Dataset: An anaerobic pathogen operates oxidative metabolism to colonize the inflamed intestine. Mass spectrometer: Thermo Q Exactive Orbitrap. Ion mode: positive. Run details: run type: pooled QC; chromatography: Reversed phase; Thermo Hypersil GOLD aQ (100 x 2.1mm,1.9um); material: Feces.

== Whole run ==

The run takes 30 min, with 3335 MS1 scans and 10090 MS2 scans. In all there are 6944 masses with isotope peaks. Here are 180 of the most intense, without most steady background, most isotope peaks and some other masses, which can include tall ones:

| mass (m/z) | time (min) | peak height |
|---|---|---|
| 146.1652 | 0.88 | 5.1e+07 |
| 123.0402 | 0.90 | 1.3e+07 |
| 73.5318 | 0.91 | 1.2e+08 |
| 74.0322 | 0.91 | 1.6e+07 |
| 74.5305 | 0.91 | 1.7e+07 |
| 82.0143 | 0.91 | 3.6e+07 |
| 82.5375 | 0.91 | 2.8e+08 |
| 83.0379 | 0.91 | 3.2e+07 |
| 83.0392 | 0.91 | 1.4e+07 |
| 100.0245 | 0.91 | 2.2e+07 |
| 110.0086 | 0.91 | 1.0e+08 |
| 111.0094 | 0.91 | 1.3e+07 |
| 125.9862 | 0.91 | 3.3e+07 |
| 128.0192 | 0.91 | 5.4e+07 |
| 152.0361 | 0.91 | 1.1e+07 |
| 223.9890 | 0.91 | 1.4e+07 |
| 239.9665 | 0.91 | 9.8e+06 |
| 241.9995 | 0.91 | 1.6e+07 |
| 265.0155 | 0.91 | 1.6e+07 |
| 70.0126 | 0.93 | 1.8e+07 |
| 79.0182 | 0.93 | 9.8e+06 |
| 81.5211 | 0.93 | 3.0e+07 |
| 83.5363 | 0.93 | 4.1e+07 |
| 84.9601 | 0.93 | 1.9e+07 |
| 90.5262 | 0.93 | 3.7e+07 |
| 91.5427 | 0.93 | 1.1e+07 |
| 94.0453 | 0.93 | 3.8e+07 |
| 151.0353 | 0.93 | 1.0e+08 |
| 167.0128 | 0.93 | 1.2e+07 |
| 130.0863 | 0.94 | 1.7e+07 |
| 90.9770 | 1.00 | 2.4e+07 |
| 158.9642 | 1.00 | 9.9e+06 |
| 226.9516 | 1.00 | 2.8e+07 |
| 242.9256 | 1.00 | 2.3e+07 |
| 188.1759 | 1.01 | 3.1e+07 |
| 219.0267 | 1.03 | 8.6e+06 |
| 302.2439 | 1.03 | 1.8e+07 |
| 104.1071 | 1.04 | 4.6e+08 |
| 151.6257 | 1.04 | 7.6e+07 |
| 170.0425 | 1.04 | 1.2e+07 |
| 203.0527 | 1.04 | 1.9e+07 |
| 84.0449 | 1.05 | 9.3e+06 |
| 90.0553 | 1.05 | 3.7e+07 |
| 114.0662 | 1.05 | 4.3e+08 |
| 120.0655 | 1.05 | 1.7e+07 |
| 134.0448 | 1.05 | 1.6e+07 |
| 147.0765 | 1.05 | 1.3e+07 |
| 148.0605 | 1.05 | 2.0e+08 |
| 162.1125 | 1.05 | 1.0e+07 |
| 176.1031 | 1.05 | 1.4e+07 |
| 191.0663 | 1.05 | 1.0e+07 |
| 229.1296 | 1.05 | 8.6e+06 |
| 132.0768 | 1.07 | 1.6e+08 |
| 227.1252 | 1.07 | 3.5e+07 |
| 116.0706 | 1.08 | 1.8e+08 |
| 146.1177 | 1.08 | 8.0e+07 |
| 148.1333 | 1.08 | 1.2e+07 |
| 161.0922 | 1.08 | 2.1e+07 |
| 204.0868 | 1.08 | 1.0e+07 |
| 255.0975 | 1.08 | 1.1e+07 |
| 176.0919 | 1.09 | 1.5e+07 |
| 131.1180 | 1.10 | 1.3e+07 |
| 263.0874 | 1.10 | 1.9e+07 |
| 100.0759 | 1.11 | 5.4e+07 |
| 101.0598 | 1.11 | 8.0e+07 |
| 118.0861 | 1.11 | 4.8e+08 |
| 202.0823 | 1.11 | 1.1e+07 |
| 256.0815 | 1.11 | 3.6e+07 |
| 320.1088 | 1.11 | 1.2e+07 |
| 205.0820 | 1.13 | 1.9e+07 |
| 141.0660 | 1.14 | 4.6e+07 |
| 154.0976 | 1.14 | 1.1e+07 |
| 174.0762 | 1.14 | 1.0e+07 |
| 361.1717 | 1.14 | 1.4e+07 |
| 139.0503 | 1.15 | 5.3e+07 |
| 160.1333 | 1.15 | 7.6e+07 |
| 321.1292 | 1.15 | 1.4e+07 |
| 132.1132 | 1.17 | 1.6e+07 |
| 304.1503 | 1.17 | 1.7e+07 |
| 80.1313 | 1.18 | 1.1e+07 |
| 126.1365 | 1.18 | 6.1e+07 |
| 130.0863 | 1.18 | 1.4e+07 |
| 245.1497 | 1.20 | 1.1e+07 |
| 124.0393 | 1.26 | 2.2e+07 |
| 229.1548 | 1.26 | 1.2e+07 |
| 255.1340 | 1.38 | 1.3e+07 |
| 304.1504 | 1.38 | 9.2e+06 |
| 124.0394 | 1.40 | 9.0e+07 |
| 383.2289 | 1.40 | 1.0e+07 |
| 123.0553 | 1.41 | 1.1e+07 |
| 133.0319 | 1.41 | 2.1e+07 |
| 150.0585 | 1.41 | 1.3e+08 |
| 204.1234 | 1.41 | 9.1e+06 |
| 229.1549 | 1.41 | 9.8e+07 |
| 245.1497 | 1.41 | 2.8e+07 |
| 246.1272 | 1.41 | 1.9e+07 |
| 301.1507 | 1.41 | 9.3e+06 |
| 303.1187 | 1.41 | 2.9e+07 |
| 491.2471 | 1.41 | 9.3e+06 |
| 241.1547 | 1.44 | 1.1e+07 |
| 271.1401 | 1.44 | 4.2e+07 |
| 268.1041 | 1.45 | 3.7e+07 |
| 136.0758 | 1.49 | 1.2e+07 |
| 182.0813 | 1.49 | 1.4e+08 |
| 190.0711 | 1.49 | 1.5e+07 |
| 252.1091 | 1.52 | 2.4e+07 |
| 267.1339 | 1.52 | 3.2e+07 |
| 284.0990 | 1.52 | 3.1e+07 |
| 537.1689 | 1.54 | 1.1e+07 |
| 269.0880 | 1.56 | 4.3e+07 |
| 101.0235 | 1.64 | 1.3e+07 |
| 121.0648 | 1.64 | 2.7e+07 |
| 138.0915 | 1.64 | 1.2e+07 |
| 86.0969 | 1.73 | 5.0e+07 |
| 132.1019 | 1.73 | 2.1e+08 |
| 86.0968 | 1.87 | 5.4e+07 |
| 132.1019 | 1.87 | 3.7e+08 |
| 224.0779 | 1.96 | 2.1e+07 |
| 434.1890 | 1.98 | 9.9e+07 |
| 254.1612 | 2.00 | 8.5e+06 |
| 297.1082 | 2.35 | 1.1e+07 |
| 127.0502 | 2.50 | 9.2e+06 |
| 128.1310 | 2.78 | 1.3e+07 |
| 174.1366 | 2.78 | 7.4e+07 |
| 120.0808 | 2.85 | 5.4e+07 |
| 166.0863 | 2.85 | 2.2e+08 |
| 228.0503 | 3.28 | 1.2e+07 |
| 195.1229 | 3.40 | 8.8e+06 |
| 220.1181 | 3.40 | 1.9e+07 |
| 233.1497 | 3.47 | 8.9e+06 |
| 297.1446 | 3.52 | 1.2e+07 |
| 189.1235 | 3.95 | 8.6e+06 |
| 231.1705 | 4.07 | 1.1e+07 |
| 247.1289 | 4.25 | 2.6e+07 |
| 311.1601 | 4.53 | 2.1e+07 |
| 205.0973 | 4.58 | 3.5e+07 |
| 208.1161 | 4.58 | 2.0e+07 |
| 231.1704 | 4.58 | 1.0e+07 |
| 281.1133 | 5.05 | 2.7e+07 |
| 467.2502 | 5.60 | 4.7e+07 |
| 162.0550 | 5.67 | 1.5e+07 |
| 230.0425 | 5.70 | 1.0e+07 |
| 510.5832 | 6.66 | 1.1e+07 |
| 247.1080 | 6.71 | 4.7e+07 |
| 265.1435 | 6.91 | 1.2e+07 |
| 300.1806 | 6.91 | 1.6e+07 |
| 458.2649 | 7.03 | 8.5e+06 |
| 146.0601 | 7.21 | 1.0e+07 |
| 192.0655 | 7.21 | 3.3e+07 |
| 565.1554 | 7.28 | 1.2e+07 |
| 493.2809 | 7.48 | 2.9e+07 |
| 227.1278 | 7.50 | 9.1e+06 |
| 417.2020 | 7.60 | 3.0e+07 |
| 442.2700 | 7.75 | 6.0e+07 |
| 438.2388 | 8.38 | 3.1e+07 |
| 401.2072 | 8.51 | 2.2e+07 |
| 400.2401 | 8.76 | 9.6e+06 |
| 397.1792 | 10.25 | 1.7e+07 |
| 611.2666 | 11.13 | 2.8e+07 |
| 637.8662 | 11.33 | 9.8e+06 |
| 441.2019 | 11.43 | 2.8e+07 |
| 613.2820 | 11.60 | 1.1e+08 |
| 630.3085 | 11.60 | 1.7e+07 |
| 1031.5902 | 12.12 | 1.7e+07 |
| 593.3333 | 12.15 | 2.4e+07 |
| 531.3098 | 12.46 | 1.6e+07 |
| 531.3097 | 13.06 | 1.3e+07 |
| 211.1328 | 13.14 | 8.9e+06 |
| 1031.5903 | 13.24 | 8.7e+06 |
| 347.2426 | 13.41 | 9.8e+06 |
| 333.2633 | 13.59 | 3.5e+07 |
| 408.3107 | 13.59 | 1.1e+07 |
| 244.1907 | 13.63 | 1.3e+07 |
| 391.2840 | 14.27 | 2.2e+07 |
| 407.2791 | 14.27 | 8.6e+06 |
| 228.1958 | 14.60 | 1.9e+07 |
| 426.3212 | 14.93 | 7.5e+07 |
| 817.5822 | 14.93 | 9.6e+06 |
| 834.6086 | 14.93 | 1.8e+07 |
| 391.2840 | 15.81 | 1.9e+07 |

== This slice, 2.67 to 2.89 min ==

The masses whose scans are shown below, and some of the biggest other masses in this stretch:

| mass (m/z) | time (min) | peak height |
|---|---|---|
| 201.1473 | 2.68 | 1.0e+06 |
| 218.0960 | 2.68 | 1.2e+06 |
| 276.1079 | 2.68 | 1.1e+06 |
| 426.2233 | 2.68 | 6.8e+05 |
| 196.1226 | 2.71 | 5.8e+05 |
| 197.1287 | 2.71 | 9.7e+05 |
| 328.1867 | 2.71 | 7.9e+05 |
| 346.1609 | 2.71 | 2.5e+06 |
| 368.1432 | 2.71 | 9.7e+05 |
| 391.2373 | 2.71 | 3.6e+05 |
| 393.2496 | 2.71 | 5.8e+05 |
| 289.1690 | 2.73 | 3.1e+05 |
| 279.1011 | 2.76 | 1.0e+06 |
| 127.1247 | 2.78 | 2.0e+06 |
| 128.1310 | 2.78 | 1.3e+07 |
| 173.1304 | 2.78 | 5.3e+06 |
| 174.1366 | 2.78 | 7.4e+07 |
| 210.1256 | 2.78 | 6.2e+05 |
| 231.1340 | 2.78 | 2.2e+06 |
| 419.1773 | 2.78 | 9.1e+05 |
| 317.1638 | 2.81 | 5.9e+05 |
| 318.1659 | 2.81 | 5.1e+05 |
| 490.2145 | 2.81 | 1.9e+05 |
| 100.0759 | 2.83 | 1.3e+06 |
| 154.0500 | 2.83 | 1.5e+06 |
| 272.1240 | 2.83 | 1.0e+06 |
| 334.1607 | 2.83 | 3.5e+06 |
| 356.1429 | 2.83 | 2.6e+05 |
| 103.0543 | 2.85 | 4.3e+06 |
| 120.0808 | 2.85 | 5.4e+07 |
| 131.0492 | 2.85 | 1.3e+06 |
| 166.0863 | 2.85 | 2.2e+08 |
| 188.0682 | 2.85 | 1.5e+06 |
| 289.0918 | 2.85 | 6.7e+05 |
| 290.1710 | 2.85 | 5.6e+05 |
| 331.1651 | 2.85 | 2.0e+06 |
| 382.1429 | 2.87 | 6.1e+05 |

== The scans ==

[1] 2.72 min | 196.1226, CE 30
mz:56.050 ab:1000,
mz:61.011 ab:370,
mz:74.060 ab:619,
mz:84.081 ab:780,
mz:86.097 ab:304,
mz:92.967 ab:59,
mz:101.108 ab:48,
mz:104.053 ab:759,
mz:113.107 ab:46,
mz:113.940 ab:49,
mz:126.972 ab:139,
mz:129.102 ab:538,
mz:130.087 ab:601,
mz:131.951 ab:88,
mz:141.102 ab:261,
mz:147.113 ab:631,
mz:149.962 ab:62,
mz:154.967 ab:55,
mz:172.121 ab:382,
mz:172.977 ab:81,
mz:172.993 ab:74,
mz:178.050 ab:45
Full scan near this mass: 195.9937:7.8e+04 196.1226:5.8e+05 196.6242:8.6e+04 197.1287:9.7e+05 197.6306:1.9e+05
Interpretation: Fragments with one fitting formula: 141.102 C7H13N2O+, 130.087 C6H12NO2+, 129.102 C6H13N2O+, 86.097 C5H12N+, 74.060 C3H8NO+.

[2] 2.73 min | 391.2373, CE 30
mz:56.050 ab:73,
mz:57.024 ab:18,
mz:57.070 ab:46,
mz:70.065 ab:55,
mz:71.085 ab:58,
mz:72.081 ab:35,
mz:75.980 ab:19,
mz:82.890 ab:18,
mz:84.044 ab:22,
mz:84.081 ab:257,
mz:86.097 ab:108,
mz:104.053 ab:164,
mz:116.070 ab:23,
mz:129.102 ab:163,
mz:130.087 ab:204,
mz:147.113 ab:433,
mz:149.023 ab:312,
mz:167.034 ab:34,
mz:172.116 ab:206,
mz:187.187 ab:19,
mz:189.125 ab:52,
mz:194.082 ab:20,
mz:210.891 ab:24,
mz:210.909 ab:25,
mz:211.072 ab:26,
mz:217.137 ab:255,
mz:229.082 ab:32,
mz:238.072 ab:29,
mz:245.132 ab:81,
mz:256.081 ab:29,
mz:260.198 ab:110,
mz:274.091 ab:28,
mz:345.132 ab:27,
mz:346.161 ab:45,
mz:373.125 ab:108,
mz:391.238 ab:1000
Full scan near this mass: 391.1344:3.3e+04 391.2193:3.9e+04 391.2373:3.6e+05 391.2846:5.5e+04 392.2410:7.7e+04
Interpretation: Peaks explained: 217.137 C10H21N2OS+, 149.023 C8H5O3+, 147.113 C6H15N2O2+, 84.081 C5H10N+. [M+H]+ of C17H34N4O4S; a weak lead is methionylisoleucyllysine, CCC(C)C(NC(=O)C(N)CCSC)C(=O)NC(CCCCN)C(=O)O or something close to it.

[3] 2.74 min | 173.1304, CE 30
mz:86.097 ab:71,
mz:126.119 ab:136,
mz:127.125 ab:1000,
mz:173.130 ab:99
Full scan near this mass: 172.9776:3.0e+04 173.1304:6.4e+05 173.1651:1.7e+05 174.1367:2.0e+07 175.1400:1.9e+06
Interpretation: Losses from the precursor: CH2O2 to 127.125. Fragments with one fitting formula: 86.097 C5H12N+.

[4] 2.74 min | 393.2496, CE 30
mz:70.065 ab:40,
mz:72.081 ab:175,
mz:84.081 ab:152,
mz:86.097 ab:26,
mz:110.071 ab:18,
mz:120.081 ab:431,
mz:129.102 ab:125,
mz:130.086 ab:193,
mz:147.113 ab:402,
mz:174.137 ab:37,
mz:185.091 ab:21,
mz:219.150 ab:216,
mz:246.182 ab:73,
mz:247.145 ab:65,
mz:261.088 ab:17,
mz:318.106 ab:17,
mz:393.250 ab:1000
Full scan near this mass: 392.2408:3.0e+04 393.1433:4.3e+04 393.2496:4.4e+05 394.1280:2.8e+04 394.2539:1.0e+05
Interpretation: Assigned product ions: 219.150 C13H19N2O+, 147.113 C6H15N2O2+, 130.086 C6H12NO2+, 120.081 C8H10N+. [M+H]+ of C20H32N4O4; a weak lead is valylphenylalanyllysine, CC(C)C(N)C(=O)NC(Cc1ccccc1)C(=O)NC(CCCCN)C(=O)O or something close to it.

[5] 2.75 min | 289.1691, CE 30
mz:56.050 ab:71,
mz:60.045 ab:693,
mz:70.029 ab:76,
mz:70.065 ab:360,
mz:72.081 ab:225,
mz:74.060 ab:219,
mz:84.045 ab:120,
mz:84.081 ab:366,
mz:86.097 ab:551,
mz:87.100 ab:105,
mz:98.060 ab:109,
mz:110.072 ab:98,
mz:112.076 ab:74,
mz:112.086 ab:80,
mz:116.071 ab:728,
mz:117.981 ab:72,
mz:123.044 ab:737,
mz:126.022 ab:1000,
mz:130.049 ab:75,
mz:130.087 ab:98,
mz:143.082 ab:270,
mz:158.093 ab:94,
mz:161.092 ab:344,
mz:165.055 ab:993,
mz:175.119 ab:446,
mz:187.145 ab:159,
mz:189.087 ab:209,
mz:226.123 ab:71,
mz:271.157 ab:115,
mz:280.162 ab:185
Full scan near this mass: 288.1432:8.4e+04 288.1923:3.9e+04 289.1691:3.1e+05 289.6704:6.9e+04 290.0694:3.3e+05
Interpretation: Fragments with one fitting formula: 116.071 C5H10NO2+, 86.097 C5H12N+, 84.081 C5H10N+, 70.065 C4H8N+, 60.045 C2H6NO+.

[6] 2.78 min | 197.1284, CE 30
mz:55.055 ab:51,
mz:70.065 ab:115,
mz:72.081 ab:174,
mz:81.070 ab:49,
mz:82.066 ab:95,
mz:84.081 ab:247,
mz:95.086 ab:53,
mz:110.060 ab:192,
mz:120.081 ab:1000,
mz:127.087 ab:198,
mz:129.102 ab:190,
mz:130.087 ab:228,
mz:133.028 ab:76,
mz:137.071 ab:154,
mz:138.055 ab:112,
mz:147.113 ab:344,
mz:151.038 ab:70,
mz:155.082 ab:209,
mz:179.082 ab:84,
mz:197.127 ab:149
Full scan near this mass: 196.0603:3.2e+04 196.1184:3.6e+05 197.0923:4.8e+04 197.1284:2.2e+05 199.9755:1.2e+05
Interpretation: Fragments: 147.113 C6H15N2O2+, 120.081 C8H10N+. Tentative composition C10H17N2O2+.

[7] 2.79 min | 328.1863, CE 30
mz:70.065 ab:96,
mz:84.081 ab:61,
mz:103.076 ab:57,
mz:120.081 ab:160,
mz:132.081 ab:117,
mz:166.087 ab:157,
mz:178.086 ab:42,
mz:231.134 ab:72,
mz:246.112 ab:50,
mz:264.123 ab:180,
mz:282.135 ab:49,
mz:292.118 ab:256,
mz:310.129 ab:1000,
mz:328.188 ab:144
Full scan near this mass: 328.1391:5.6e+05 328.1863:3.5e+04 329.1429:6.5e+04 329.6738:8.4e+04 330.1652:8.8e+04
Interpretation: Ion formula C15H26N3O5+; adduct and structure open. This scan alone may not settle the call. Much of the strong signal is not assigned to this ion. The spectrum may be mixed.

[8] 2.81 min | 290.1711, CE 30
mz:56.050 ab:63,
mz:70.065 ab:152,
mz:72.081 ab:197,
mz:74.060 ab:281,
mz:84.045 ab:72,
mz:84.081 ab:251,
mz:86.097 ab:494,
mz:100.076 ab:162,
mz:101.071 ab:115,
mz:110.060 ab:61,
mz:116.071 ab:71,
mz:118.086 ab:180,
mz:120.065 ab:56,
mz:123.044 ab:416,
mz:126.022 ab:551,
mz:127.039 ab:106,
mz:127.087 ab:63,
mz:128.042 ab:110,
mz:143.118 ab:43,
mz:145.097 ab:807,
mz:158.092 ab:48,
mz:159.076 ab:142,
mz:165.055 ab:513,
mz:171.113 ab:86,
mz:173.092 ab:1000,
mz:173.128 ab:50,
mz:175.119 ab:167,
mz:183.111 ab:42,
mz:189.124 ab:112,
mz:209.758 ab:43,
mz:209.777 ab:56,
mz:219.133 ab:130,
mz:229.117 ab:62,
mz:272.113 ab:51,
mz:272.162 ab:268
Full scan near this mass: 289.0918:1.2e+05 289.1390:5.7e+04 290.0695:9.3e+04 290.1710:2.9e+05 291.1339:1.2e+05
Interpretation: Peaks explained: 173.092 C7H13N2O3+, 145.097 C6H13N2O2+. Likely formula C12H23N3O5 ([M+H]+, ion C12H24N3O5+). Likely class: Carboxylic acids and derivatives.

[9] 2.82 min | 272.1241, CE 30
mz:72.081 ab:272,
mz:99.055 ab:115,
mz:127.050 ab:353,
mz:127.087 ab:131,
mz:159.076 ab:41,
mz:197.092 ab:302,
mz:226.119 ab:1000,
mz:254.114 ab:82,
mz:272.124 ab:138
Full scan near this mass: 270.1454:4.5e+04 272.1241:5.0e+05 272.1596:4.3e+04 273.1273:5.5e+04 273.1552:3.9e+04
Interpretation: Assigned ions: 226.119 C10H16N3O3+, 197.092 C9H13N2O3+, 127.050 C5H7N2O2+. Ion formula C11H18N3O5+; adduct and structure open. Likely class: Carboxylic acids and derivatives.

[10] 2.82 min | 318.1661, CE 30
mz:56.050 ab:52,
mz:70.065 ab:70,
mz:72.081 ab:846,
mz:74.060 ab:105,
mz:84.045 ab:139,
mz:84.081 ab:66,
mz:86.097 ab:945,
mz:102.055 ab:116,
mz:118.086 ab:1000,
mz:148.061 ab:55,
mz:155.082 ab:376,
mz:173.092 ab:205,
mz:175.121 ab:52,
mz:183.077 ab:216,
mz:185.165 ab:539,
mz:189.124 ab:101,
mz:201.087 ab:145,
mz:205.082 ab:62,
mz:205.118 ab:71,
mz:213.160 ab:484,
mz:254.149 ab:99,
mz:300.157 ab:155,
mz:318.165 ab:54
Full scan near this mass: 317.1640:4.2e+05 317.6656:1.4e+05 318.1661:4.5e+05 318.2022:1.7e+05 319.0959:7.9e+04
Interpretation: Fragment formulas: 118.086 C5H12NO2+, 86.097 C5H12N+, 72.081 C4H10N+. Likely formula C13H23N3O6 ([M+H]+, ion C13H24N3O6+).
Candidates for C13H23N3O6 [M+H]+, with the chance of each: Glu-Ala-Val, CC(NC(=O)C(N)CCC(=O)O)C(=O)NC(C(=O)O)C(C)C, p=53% | something else, p=47%

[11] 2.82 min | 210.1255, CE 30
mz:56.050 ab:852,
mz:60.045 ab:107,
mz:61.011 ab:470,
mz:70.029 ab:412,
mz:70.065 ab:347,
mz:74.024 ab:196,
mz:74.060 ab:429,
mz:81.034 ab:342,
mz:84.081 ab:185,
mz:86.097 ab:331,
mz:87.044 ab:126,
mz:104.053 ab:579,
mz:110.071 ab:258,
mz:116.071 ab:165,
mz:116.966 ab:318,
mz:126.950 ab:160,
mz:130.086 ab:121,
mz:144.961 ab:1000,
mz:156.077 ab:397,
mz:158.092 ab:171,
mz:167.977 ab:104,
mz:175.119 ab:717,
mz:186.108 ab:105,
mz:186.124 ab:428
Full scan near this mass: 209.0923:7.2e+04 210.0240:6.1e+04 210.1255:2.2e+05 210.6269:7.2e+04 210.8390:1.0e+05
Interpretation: Fragments with one fitting formula: 156.077 C6H10N3O2+, 74.060 C3H8NO+, 70.065 C4H8N+, 70.029 C3H4NO+, 56.050 C3H6N+.

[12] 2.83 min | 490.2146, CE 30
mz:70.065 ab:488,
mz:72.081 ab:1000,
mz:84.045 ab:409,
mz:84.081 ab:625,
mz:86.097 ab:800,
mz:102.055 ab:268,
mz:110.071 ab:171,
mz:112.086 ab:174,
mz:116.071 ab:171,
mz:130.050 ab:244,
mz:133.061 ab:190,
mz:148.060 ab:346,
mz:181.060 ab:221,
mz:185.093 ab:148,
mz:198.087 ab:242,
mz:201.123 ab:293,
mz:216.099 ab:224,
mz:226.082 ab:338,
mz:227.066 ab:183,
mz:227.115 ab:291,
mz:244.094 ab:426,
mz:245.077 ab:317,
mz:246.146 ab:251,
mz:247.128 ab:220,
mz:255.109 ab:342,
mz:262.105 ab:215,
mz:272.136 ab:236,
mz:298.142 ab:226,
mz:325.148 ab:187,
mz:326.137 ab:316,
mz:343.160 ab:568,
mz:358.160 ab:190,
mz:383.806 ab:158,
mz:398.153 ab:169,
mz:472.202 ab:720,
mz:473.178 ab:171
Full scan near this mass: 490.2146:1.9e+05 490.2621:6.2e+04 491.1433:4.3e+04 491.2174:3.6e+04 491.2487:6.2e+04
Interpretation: Fragments: 244.094 C9H14N3O5+, 86.097 C5H12N+, 84.081 C5H10N+, 84.045 C4H6NO+, 72.081 C4H10N+, 70.065 C4H8N+. Tentative composition C19H32N5O10+.

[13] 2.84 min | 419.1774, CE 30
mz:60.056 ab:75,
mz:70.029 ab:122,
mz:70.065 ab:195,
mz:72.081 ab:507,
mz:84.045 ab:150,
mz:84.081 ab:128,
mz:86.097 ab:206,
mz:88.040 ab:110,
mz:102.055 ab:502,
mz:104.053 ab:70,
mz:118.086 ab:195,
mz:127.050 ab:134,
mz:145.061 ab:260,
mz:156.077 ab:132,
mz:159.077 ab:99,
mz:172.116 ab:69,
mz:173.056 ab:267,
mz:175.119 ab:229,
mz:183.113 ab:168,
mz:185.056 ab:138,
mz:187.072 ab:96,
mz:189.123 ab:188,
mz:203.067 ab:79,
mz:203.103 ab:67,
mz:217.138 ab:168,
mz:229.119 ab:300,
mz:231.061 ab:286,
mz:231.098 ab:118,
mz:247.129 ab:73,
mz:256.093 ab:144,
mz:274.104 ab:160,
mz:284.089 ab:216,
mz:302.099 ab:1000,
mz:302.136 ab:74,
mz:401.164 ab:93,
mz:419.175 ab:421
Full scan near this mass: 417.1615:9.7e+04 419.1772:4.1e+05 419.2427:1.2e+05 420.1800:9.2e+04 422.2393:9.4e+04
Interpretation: Peaks explained: 302.099 C11H16N3O7+, 72.081 C4H10N+. Likely formula C16H26N4O9 ([M+H]+, ion C16H27N4O9+).

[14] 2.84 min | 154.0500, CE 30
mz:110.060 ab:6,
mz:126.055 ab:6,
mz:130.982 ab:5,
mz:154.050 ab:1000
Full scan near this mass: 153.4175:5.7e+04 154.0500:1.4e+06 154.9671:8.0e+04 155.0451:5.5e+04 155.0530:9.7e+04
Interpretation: Assigned ions: 126.055 C6H8NO2+, 110.060 C6H8NO+. Ion formula C7H8NO3+; adduct and structure open.
Candidates for C7H7NO3 [M+H]+, with the chance of each: 3-amino-5-hydroxybenzoic acid, Nc1cc(O)cc(C(=O)O)c1, p=14% | 5-hydroxy-6-methylpyridine-3-carboxylic acid, Cc1ncc(C(=O)O)cc1O, p=5% | (5-hydroxy-3-methyl-2-pyridinyl) formate, Cc1cc(O)cnc1OC=O, p=4% | something else, p=77%

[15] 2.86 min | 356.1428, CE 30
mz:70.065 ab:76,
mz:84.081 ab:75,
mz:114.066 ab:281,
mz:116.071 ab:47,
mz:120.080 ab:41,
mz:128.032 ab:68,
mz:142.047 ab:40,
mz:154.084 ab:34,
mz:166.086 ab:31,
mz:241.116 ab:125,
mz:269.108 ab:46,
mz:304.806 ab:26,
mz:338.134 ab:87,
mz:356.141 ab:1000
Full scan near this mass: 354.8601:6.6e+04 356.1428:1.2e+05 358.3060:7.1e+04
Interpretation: Fragments with one fitting formula: 120.080 C8H10N+, 116.071 C5H10NO2+, 114.066 C4H8N3O+, 84.081 C5H10N+, 70.065 C4H8N+.

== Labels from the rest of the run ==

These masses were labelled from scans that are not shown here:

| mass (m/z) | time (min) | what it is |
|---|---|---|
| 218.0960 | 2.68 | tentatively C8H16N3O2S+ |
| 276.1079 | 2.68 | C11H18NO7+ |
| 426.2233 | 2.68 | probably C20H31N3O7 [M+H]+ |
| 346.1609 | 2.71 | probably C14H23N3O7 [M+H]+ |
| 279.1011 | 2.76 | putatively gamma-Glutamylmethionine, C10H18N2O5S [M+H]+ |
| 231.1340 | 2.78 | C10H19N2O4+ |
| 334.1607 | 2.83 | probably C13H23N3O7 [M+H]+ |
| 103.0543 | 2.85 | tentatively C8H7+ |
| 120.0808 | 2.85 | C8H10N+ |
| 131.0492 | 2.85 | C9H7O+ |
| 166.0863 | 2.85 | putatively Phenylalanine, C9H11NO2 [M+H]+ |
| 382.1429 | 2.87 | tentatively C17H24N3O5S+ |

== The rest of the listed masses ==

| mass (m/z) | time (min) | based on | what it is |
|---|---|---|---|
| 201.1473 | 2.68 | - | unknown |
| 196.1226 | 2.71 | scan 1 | unknown |
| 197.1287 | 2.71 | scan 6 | tentatively C10H17N2O2+ |
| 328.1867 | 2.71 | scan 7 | probably C15H26N3O5+ (the spectrum may be mixed) |
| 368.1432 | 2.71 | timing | probably [M+Na]+ of the molecule that gives 346.1609 (C14H23N3O7) |
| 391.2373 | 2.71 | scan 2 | tentatively methionylisoleucyllysine or an isomer, C17H34N4O4S [M+H]+ |
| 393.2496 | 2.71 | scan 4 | tentatively valylphenylalanyllysine or an isomer, C20H32N4O4 [M+H]+ |
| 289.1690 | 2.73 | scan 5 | unknown |
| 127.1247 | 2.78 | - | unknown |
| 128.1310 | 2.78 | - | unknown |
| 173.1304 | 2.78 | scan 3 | unknown |
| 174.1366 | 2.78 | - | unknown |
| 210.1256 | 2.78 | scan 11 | unknown |
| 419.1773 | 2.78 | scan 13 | probably C16H26N4O9 [M+H]+ |
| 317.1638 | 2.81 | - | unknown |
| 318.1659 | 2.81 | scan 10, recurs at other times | probably C13H23N3O6 [M+H]+ (perhaps background, or a peak's tail) |
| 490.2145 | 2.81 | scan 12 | tentatively C19H32N5O10+ |
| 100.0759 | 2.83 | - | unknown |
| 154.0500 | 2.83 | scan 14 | C7H8NO3+ |
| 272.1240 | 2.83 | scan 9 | C11H18N3O5+ |
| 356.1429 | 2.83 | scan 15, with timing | probably [M+Na]+ of the molecule that gives 334.1607 (C13H23N3O7) |
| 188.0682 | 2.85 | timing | probably [M+Na]+ of the molecule that gives 166.0863 (putatively Phenylalanine) |
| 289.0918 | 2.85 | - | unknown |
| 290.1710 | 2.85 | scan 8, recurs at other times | probably C12H23N3O5 [M+H]+ (perhaps background, or a peak's tail) |
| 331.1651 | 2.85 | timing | probably [2M+H]+ of the molecule that gives 166.0863 (putatively Phenylalanine) |

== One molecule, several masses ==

- At 2.71 min, 2 masses probably come from one molecule, C14H23N3O7: 346.1609 [M+H]+ and 368.1432 [M+Na]+.
- At 2.83 min, 2 masses probably come from one molecule, C13H23N3O7: 334.1607 [M+H]+ and 356.1429 [M+Na]+.
- At 2.85 min, 3 masses probably come from one molecule, putatively Phenylalanine (C9H11NO2): 166.0863 [M+H]+, 188.0682 [M+Na]+ and 331.1651 [2M+H]+.